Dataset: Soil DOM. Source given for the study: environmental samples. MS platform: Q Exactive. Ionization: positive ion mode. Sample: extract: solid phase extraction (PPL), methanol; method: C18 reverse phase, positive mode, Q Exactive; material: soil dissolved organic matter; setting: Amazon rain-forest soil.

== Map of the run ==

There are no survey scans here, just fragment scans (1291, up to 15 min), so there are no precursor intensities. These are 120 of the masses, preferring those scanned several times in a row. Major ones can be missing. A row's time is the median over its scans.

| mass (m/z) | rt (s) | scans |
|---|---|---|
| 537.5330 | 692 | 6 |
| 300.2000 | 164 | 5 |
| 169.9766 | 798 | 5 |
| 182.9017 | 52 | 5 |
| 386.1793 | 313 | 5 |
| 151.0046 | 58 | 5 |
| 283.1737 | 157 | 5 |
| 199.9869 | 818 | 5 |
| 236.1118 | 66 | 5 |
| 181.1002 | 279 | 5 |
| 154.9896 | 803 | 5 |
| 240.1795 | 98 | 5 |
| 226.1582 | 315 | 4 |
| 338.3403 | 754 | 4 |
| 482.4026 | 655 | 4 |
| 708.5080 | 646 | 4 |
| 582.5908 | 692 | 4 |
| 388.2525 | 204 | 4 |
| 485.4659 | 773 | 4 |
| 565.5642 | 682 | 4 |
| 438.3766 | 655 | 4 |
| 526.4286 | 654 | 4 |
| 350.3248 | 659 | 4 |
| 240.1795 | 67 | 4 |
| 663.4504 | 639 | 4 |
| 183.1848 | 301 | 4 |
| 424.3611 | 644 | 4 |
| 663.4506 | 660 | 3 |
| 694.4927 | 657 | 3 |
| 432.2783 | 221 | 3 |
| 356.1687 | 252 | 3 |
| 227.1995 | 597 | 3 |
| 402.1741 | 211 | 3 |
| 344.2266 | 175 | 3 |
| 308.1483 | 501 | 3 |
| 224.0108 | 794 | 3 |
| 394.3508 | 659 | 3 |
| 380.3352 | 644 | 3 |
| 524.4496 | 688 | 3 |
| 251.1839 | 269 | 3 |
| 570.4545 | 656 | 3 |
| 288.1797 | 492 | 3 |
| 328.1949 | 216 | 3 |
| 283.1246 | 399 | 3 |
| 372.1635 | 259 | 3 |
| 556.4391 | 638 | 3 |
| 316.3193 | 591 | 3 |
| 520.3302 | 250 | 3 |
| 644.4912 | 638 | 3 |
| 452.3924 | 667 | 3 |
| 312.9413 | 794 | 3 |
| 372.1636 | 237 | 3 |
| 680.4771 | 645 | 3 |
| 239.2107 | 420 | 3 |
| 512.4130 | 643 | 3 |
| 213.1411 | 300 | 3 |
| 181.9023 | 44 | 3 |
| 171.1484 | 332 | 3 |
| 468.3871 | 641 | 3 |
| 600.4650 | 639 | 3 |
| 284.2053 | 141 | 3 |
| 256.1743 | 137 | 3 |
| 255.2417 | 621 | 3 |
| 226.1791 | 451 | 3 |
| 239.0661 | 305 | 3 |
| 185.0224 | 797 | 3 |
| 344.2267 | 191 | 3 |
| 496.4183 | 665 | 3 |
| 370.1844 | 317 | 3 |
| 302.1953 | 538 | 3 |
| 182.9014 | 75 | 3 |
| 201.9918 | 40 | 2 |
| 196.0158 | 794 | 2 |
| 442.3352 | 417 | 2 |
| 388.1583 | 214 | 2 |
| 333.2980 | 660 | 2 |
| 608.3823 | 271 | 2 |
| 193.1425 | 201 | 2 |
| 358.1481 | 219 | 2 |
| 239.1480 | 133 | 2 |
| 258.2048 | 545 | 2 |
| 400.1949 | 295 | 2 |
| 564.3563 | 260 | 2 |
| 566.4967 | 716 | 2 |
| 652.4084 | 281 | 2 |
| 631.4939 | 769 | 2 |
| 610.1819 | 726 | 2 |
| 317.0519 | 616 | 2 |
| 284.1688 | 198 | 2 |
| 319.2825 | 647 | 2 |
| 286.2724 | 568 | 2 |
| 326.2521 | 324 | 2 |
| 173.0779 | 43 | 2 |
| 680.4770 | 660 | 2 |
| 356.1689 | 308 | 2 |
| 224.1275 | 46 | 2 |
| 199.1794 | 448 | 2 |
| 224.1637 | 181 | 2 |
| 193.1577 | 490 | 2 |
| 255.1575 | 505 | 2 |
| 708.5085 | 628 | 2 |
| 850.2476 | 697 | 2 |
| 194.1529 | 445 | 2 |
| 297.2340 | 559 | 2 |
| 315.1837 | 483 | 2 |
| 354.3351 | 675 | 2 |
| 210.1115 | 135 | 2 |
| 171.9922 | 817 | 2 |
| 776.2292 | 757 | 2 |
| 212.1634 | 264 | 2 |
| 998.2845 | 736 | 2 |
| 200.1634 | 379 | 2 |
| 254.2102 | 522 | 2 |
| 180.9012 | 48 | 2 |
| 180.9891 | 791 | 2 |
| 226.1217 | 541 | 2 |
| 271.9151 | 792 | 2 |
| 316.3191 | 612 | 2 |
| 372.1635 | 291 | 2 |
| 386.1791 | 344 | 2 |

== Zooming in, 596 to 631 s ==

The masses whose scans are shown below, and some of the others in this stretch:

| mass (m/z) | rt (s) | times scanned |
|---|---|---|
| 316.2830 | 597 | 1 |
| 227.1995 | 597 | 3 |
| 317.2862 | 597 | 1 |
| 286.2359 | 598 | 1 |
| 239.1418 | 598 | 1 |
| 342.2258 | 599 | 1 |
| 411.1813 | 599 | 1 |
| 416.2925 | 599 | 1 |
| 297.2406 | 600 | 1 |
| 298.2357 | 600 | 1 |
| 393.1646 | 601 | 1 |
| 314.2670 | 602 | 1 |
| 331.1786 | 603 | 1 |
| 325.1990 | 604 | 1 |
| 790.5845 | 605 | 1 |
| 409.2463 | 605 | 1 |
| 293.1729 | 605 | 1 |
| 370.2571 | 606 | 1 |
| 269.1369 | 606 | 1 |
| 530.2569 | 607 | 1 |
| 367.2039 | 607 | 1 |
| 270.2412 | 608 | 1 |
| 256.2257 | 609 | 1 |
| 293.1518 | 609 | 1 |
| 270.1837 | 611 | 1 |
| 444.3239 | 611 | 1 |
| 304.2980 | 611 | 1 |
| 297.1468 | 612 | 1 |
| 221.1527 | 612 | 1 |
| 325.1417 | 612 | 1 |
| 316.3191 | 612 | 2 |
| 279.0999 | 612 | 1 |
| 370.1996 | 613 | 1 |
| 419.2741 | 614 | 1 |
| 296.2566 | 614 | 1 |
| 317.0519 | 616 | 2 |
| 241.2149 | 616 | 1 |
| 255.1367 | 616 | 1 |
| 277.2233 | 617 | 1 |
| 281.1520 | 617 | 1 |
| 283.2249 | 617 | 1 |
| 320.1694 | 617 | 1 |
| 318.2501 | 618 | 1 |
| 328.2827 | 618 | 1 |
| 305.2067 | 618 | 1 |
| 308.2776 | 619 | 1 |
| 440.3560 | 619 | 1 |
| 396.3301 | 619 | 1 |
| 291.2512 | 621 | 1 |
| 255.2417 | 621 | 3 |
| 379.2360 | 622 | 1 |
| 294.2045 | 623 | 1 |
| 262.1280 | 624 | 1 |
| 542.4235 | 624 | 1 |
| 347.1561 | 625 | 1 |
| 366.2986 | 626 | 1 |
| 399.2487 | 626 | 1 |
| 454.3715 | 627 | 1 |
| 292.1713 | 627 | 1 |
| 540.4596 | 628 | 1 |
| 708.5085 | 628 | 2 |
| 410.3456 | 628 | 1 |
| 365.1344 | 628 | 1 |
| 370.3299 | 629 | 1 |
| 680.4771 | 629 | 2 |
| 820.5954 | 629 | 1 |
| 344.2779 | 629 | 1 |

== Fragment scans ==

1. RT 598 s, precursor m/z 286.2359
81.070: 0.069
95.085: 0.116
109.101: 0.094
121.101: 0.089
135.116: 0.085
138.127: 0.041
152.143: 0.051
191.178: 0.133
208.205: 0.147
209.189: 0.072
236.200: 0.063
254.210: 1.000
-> C16H32NO3+; most likely C16H31NO3 as [M+H]+. No structure assigned.
Peak formulas, by exact mass:
  81.070 C6H9+
  95.085 C7H11+
  109.101 C8H13+
  121.101 C9H13+
  135.116 C10H15+
  138.127 C9H16N+
  152.143 C10H18N+
  191.178 C14H23+
  208.205 C14H26N+ (loss of C2H6O3)
  209.189 C14H25O+ (loss of C2H7NO2)
  236.200 C15H26NO+
  254.210 C15H28NO2+ (loss of CH4O)

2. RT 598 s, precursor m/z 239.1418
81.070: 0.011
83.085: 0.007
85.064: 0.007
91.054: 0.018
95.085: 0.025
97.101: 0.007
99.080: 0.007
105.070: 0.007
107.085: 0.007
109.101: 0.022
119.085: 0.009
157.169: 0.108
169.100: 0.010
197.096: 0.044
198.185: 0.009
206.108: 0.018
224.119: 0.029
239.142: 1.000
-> Best ion formula, uncertain: C17H19O+.
Peak formulas, by exact mass:
  81.070 C6H9+
  83.085 C6H11+
  85.064 C5H9O+
  91.054 C7H7+
  95.085 C7H11+
  97.101 C7H13+
  99.080 C6H11O+
  105.070 C8H9+
  107.085 C8H11+
  109.101 C8H13+
  119.085 C9H11+
  169.100 C13H13+ (loss of C4H6O)
  197.096 C14H13O+ (loss of C3H6)
  206.108 C16H14+•
  224.119 C16H16O+•
  239.142 C17H19O+ (precursor)

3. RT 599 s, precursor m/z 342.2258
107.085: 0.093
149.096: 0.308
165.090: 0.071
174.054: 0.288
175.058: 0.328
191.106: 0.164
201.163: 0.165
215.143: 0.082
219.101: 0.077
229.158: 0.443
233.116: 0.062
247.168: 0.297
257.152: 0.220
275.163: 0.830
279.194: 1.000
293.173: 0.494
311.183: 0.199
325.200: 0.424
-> Ion formula C18H32NO5+; adduct and structure open.
Peak formulas, by exact mass:
  107.085 C8H11+
  149.096 C10H13O+
  165.090 C10H13O2+
  174.054 C10H8NO2+
  201.163 C15H21+
  215.143 C15H19O+
  229.158 C16H21O+
  247.168 C16H23O2+
  257.152 C17H21O2+
  275.163 C17H23O3+
  279.194 C17H27O3+ (loss of CH5NO2)
  293.173 C17H25O4+
  311.183 C17H27O5+ (loss of CH5N)
  325.200 C18H29O5+ (loss of NH3)

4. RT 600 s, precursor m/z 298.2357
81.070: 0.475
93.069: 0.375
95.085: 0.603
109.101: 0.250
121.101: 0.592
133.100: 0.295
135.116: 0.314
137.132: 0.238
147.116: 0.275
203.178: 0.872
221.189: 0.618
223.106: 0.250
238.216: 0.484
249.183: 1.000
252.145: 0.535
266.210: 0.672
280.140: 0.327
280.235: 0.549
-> Ion formula C17H32NO3+; adduct and structure open.
Peak formulas, by exact mass:
  81.070 C6H9+
  93.069 C7H9+
  95.085 C7H11+
  109.101 C8H13+
  121.101 C9H13+
  133.100 C10H13+
  135.116 C10H15+
  137.132 C10H17+
  147.116 C11H15+
  203.178 C15H23+
  221.189 C15H25O+ (loss of C2H7NO2)
  238.216 C15H28NO+ (loss of C2H4O2)
  249.183 C16H25O2+
  266.210 C16H28NO2+ (loss of CH4O)

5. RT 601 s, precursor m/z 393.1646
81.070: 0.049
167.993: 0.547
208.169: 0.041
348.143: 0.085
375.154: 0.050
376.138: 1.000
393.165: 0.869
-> C20H29N2O2S2+; most likely C20H28N2O2S2 as [M+H]+. No structure assigned. Class: Benzothiazoles.
Peak formulas, by exact mass:
  81.070 C6H9+
  167.993 C7H6NS2+
  208.169 C13H22NO+
  348.143 C19H26NOS2+ (loss of CH3NO)
  375.154 C20H27N2OS2+ (loss of H2O)
  376.138 C20H26NO2S2+ (loss of NH3)
  393.165 C20H29N2O2S2+ (precursor)

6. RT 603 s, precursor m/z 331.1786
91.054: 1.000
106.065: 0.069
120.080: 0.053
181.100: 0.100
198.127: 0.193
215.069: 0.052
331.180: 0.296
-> C22H23N2O+; most likely C22H22N2O as [M+H]+. No structure assigned.
Peak formulas, by exact mass:
  91.054 C7H7+
  106.065 C7H8N+
  120.080 C8H10N+
  181.100 C14H13+
  198.127 C14H16N+
  331.180 C22H23N2O+ (precursor)

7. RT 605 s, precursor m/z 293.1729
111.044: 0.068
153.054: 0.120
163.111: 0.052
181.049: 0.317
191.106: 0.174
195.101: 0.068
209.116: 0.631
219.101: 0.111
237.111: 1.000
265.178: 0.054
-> Ion formula C17H25O4+; adduct and structure open.
Peak formulas, by exact mass:
  111.044 C6H7O2+
  153.054 C8H9O3+
  163.111 C11H15O+
  181.049 C9H9O4+
  191.106 C12H15O2+
  195.101 C11H15O3+ (loss of C6H10O)
  209.116 C12H17O3+ (loss of C5H8O)
  219.101 C13H15O3+ (loss of C4H10O)
  237.111 C13H17O4+ (loss of C4H8)
  265.178 C16H25O3+ (loss of CO)

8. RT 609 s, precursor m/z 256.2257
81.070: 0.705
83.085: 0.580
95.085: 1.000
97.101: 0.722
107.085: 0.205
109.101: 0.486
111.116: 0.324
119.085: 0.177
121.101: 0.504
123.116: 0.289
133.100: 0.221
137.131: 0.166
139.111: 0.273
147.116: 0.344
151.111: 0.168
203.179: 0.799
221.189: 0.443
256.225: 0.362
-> Ion formula C15H30NO2+; adduct and structure open.
Peak formulas, by exact mass:
  81.070 C6H9+
  83.085 C6H11+
  95.085 C7H11+
  97.101 C7H13+
  107.085 C8H11+
  109.101 C8H13+
  111.116 C8H15+
  119.085 C9H11+
  121.101 C9H13+
  123.116 C9H15+
  133.100 C10H13+
  137.131 C10H17+
  139.111 C9H15O+
  203.179 C15H23+ (loss of 2 H2O + NH3)
  221.189 C15H25O+ (loss of H2O + NH3)
  256.225 C15H30NO2+ (precursor)

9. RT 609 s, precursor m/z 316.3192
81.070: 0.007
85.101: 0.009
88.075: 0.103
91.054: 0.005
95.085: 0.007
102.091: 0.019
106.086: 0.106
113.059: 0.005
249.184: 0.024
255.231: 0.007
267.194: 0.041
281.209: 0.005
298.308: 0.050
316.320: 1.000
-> Ion formula C19H42NO2+; adduct and structure open. Class: Fatty Acyls.
Peak formulas, by exact mass:
  81.070 C6H9+
  85.101 C6H13+
  95.085 C7H11+
  298.308 C19H40NO+ (loss of H2O)
  316.320 C19H42NO2+ (precursor)

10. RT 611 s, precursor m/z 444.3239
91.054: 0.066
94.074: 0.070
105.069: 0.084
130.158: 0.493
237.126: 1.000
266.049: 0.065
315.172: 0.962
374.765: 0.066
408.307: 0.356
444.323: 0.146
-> Level 4: C31H41NO | [M+H]+.
Peak formulas, by exact mass:
  91.054 C7H7+
  105.069 C8H9+
  130.158 C8H20N+
  237.126 C17H17O+
  315.172 C23H23O+
  444.323 C31H42NO+ (precursor)

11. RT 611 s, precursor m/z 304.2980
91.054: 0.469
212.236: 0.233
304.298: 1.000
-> Ion formula C21H38N+; adduct and structure open. Class: Benzene and substituted derivatives.
Peak formulas, by exact mass:
  91.054 C7H7+
  212.236 C14H30N+ (loss of C7H8)
  304.298 C21H38N+ (precursor)

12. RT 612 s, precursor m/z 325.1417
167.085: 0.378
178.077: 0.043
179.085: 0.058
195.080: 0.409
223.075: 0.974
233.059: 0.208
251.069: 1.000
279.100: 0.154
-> Ion formula C20H21O4+; adduct and structure open.
Peak formulas, by exact mass:
  167.085 C13H11+
  179.085 C14H11+
  195.080 C14H11O+
  223.075 C15H11O2+
  251.069 C16H11O3+ (loss of C4H10O)
  279.100 C18H15O3+ (loss of C2H6O)

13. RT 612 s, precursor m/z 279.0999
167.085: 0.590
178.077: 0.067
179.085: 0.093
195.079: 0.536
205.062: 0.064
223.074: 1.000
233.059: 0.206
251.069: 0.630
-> Ion formula C18H15O3+; adduct and structure open.
Peak formulas, by exact mass:
  167.085 C13H11+
  179.085 C14H11+
  195.079 C14H11O+ (loss of C4H4O2)
  223.074 C15H11O2+ (loss of C3H4O)
  233.059 C16H9O2+ (loss of C2H6O)
  251.069 C16H11O3+ (loss of C2H4)

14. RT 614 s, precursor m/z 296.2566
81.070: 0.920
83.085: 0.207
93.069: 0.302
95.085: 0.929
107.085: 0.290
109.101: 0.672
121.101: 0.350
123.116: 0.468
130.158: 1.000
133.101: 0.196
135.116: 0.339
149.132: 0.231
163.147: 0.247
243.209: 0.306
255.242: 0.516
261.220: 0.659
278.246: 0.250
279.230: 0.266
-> Ion formula C18H34NO2+; adduct and structure open.
Peak formulas, by exact mass:
  81.070 C6H9+
  83.085 C6H11+
  93.069 C7H9+
  95.085 C7H11+
  107.085 C8H11+
  109.101 C8H13+
  121.101 C9H13+
  123.116 C9H15+
  133.101 C10H13+
  135.116 C10H15+
  149.132 C11H17+
  163.147 C12H19+
  243.209 C18H27+ (loss of 2 H2O + NH3)
  261.220 C18H29O+ (loss of H2O + NH3)
  278.246 C18H32NO+ (loss of H2O)
  279.230 C18H31O2+ (loss of NH3)

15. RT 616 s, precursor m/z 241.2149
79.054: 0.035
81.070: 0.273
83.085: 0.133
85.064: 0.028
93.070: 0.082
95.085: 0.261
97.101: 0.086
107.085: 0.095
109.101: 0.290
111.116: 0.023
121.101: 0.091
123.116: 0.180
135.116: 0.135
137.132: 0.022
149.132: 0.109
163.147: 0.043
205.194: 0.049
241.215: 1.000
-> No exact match. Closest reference: FA 20:2 ([M+H]+ 309.2788), shifted by -68.0626 (-C5H8). That gives C15H28O2 ([M+H]+). Treat the relationship as a lead only.
Peak formulas, by exact mass:
  79.054 C6H7+
  81.070 C6H9+
  83.085 C6H11+
  85.064 C5H9O+
  93.070 C7H9+
  95.085 C7H11+
  97.101 C7H13+
  107.085 C8H11+
  109.101 C8H13+
  111.116 C8H15+
  121.101 C9H13+
  123.116 C9H15+
  137.132 C10H17+
  163.147 C12H19+
  205.194 C15H25+ (loss of 2 H2O)
  241.215 C15H29O2+ (precursor)

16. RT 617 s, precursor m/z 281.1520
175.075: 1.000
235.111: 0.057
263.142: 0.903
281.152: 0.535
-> C19H21O2+; most likely C19H20O2 as [M+H]+. No structure assigned.
Peak formulas, by exact mass:
  175.075 C11H11O2+
  235.111 C17H15O+ (loss of C2H6O)
  263.142 C19H19O+ (loss of H2O)
  281.152 C19H21O2+ (precursor)

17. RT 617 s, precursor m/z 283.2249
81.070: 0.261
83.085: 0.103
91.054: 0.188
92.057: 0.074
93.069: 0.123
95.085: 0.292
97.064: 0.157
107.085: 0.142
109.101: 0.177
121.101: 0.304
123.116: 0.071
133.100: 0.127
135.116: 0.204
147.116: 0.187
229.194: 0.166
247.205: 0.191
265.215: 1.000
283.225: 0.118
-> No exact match. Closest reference: FA 18:2;O ([M+H]+ 297.2424), shifted by -14.0157 (-CH2). Likely C17H30O3, observed as [M+H]+. Most simply one CH2 fewer (demethylated form or lower homolog), position undetermined. The formula is firmer than the structure.
Peak formulas, by exact mass:
  81.070 C6H9+
  83.085 C6H11+
  91.054 C7H7+
  93.069 C7H9+
  95.085 C7H11+
  97.064 C6H9O+
  107.085 C8H11+
  109.101 C8H13+
  121.101 C9H13+
  123.116 C9H15+
  133.100 C10H13+
  135.116 C10H15+
  147.116 C11H15+
  229.194 C17H25+ (loss of 3 H2O)
  247.205 C17H27O+ (loss of 2 H2O)
  265.215 C17H29O2+ (loss of H2O)
  283.225 C17H31O3+ (precursor)

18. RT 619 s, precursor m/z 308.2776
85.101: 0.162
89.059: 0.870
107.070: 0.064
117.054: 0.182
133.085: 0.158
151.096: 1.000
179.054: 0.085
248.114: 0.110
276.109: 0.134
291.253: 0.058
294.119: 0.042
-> [M+NH4]+ of C16H34O4; a weak lead is 2-[2-(2-decoxyethoxy)ethoxy]ethanol, CCCCCCCCCCOCCOCCOCCO or something close to it. Class: Organooxygen compounds.
Peak formulas, by exact mass:
  85.101 C6H13+
  107.070 C4H11O3+
  117.054 C5H9O3+
  151.096 C6H15O4+

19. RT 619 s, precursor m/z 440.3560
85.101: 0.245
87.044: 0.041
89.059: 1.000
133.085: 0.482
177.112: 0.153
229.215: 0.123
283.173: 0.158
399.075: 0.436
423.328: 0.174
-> C22H50NO7+; most likely C22H46O7 as [M+NH4]+. No structure assigned. Class: Organooxygen compounds.
Peak formulas, by exact mass:
  85.101 C6H13+
  87.044 C4H7O2+
  89.059 C4H9O2+
  133.085 C6H13O3+
  177.112 C8H17O4+
  229.215 C14H29O2+
  283.173 C12H27O7+
Candidates for C22H46O7 [M+NH4]+, with the chance of each:
  0.45 CCCCCCCCCCOCCOCCOCCOCCOCCOCCO
  0.06 CC(C)CCCCCCCOCCOCCOCCOCCOCCOCCO
  0.49 not listed

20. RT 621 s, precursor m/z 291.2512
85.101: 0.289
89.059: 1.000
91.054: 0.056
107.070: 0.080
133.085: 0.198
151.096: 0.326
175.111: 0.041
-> Comes out with scan 18, and the two masses fit one molecule, C16H34O4, as [M+NH4]+ there and [M+H]+ here. So this ion is probably C16H35O4+.
Peak formulas, by exact mass:
  85.101 C6H13+
  91.054 C7H7+
  107.070 C4H11O3+
  151.096 C6H15O4+

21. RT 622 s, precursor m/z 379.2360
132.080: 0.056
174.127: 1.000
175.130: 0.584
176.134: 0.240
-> C24H31N2O2+; most likely C24H30N2O2 as [M+H]+. No structure assigned. Class: Piperidines.
Peak formulas, by exact mass:
  132.080 C9H10N+
  174.127 C12H16N+

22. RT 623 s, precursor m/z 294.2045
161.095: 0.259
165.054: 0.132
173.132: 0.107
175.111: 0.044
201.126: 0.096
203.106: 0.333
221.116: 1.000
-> Ion formula C17H28NO3+; adduct and structure open.
Peak formulas, by exact mass:
  161.095 C11H13O+
  165.054 C9H9O3+
  173.132 C13H17+
  175.111 C12H15O+
  201.126 C14H17O+
  221.116 C13H17O3+ (loss of C4H11N)

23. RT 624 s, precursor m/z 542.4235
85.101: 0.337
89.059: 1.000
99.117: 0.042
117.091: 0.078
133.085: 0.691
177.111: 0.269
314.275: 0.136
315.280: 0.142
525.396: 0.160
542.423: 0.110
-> Level 3: related to the [M+NH4]+ ion of Polidocanol, CCCCCCCCCCCCOCCOCCOCCOCCOCCOCCOCCOCCOCCO, with -C3H6O (-58.0419 Da). Ion C27H60NO9+, neutral C27H56O9. The link is tentative.
Peak formulas, by exact mass:
  85.101 C6H13+
  89.059 C4H9O2+
  99.117 C7H15+
  117.091 C6H13O2+
  133.085 C6H13O3+
  177.111 C8H17O4+
  525.396 C27H57O9+ (loss of NH3)
  542.423 C27H60NO9+ (precursor)

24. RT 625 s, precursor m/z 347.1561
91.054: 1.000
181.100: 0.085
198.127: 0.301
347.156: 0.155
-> C22H23N2S+; most likely C22H22N2S as [M+H]+. No structure assigned. Class: Benzene and substituted derivatives.
Peak formulas, by exact mass:
  91.054 C7H7+
  181.100 C14H13+
  198.127 C14H16N+
  347.156 C22H23N2S+ (precursor)
Candidates for C22H22N2S [M+H]+, with the chance of each:
  0.26 1,1,3-tribenzylthiourea, S=C(NCc1ccccc1)N(Cc1ccccc1)Cc1ccccc1
  0.74 not listed

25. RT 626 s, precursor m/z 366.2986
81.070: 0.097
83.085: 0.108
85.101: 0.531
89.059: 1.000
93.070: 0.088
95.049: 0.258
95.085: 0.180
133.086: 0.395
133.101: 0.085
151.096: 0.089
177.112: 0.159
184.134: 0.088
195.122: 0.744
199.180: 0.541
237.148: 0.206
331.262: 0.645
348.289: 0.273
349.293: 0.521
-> Ion formula C22H40NO3+; adduct and structure open.
Peak formulas, by exact mass:
  81.070 C6H9+
  83.085 C6H11+
  85.101 C6H13+
  93.070 C7H9+
  95.049 C6H7O+
  95.085 C7H11+
  133.101 C10H13+
  237.148 C14H21O3+
  331.262 C22H35O2+ (loss of H2O + NH3)
  348.289 C22H38NO2+ (loss of H2O)

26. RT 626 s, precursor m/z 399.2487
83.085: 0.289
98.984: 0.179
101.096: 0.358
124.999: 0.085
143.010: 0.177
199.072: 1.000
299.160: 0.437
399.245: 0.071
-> Tri(butoxyethyl)phosphate, C18H39O7P, [M+H]+, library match (level 2). SMILES CCCCOCCOP(=O)(OCCOCCCC)OCCOCCCC. Belongs to Organic phosphoric acids and derivatives.
Peak formulas, by exact mass:
  83.085 C6H11+
  98.984 H4O4P+
  101.096 C6H13O+ (piece *CCOCCCC)
  124.999 C2H6O4P+
  143.010 C2H8O5P+
  199.072 C6H16O5P+
  299.160 C12H28O6P+ (piece *OP(=O)(OCCOCCCC)OCCOCCCC)
  399.245 C18H40O7P+ (precursor)

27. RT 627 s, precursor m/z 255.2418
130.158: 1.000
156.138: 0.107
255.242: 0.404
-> C15H31N2O+; most likely C15H30N2O as [M+H]+. No structure assigned. Class: Organic carbonic acids and derivatives.
Peak formulas, by exact mass:
  130.158 C8H20N+
  156.138 C9H18NO+ (loss of C6H13N)
  255.242 C15H31N2O+ (precursor)
Candidates for C15H30N2O [M+H]+, with the chance of each:
  0.25 1,1-dibutyl-3-cyclohexylurea, CCCCN(CCCC)C(=O)NC1CCCCC1
  0.17 3-cyclohexyl-1,1-bis(2-methylpropyl)urea, CC(C)CN(CC(C)C)C(=O)NC1CCCCC1
  0.58 not listed

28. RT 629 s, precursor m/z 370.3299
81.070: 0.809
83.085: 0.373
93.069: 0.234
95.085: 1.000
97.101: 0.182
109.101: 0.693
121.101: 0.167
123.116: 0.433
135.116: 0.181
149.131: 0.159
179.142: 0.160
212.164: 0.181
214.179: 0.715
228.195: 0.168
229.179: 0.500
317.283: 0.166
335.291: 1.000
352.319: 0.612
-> Ion formula C22H44NO3+; adduct and structure open.
Peak formulas, by exact mass:
  81.070 C6H9+
  83.085 C6H11+
  93.069 C7H9+
  95.085 C7H11+
  97.101 C7H13+
  109.101 C8H13+
  121.101 C9H13+
  123.116 C9H15+
  135.116 C10H15+
  149.131 C11H17+
  179.142 C12H19O+
  212.164 C12H22NO2+
  214.179 C12H24NO2+
  228.195 C13H26NO2+
  229.179 C13H25O3+
  317.283 C22H37O+ (loss of 2 H2O + NH3)
  352.319 C22H42NO2+ (loss of H2O)

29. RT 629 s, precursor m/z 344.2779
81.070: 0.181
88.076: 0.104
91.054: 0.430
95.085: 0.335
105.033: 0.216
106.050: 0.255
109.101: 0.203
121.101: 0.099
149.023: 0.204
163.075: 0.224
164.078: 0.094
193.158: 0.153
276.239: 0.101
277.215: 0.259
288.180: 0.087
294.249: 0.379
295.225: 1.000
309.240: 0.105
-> Ion formula C19H38NO4+; adduct and structure open.
Peak formulas, by exact mass:
  81.070 C6H9+
  91.054 C7H7+
  95.085 C7H11+
  105.033 C7H5O+
  109.101 C8H13+
  121.101 C9H13+
  163.075 C10H11O2+
  277.215 C18H29O2+
  295.225 C18H31O3+

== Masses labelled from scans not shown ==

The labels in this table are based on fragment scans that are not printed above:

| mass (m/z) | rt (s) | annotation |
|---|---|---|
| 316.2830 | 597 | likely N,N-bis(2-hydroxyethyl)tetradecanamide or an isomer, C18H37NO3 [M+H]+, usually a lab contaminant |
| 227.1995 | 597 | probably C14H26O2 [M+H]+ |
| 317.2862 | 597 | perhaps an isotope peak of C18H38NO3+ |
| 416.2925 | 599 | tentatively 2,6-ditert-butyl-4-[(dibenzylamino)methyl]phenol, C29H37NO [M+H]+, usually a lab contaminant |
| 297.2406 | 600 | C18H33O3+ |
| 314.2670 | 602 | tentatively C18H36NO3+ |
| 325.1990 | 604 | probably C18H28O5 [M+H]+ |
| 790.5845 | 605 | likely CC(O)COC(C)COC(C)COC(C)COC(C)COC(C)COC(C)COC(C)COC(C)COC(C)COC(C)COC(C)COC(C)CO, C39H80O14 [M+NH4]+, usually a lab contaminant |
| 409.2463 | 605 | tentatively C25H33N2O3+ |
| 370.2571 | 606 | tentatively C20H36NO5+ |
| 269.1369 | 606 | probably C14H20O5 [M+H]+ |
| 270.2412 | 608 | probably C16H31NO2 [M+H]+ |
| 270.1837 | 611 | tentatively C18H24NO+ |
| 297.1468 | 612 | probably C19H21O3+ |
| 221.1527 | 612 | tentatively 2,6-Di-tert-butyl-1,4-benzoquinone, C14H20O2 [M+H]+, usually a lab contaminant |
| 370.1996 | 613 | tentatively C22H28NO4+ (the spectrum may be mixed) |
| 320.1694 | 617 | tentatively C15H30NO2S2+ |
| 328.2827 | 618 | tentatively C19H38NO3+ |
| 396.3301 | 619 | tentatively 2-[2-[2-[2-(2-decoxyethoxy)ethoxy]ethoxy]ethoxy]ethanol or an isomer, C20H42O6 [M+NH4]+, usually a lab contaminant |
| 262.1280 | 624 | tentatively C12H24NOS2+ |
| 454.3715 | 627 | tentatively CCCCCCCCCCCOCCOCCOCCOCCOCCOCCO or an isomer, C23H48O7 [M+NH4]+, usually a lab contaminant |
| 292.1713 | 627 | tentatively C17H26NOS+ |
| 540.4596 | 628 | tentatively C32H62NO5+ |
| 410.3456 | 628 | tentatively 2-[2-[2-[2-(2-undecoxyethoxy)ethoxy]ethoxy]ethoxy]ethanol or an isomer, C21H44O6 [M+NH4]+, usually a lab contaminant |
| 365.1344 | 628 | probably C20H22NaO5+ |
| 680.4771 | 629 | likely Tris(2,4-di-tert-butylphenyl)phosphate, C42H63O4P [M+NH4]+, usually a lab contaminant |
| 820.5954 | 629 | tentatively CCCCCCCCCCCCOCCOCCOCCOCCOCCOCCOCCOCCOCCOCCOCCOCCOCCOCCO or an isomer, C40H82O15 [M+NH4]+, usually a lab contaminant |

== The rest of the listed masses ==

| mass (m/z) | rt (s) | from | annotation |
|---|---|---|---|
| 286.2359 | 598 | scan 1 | probably C16H31NO3 [M+H]+ |
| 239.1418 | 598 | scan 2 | tentatively C17H19O+ |
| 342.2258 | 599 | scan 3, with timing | probably [M+NH4]+ of the molecule that gives 325.1990 (C18H28O5) |
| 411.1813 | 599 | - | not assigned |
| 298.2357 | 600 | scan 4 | C17H32NO3+ |
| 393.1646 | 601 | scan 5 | probably C20H28N2O2S2 [M+H]+ |
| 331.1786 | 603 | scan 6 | probably C22H22N2O [M+H]+ |
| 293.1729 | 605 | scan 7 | C17H25O4+ |
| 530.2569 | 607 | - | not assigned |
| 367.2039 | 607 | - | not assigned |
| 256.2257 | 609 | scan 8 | C15H30NO2+ |
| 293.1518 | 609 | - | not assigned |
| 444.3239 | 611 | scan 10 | probably C31H41NO [M+H]+ |
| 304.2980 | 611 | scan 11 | C21H38N+ |
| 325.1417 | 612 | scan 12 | C20H21O4+ |
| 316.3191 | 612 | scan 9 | C19H42NO2+ |
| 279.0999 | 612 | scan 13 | C18H15O3+ |
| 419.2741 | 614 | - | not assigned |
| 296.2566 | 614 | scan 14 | C18H34NO2+ |
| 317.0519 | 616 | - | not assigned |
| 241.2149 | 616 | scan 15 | probably C15H28O2 [M+H]+ |
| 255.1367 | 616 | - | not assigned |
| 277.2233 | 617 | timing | probably [M+Na]+ of the molecule that gives 255.2417 (C15H30N2O) |
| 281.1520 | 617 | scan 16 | probably C19H20O2 [M+H]+ |
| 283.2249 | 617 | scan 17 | probably C17H30O3 [M+H]+ |
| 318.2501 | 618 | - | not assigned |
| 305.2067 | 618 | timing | probably [M+Na]+ of the molecule that gives 283.2249 (C17H30O3) |
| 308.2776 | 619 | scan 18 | tentatively 2-[2-(2-decoxyethoxy)ethoxy]ethanol or an isomer, C16H34O4 [M+NH4]+, usually a lab contaminant |
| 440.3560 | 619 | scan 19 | probably C22H46O7 [M+NH4]+ |
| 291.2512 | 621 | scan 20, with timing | probably [M+H]+ of the molecule that gives 308.2776 (tentatively 2-[2-(2-decoxyethoxy)ethoxy]ethanol or an isomer), usually a lab contaminant |
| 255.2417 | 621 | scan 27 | probably C15H30N2O [M+H]+ |
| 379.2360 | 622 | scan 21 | probably C24H30N2O2 [M+H]+ |
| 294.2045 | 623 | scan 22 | C17H28NO3+ |
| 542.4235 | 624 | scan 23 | probably C27H56O9 [M+NH4]+ |
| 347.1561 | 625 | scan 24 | probably C22H22N2S [M+H]+ |
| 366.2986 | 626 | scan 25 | C22H40NO3+ |
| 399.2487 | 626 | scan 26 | putatively Tri(butoxyethyl)phosphate, C18H39O7P [M+H]+, usually a lab contaminant |
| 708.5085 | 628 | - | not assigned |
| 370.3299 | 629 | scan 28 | C22H44NO3+ |
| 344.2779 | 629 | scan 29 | C19H38NO4+ |

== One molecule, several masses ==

- At 604 s, 2 masses probably come from one molecule, C18H28O5: 325.1990 [M+H]+ and 342.2258 [M+NH4]+.
- At 617 s, 2 masses probably come from one molecule, C17H30O3: 283.2249 [M+H]+ and 305.2067 [M+Na]+.
- At 619 s, 2 masses probably come from one molecule, tentatively 2-[2-(2-decoxyethoxy)ethoxy]ethanol or an isomer (C16H34O4), usually a lab contaminant: 308.2776 [M+NH4]+ and 291.2512 [M+H]+.
- At 621 s, 2 masses probably come from one molecule, C15H30N2O: 255.2417 [M+H]+ and 277.2233 [M+Na]+.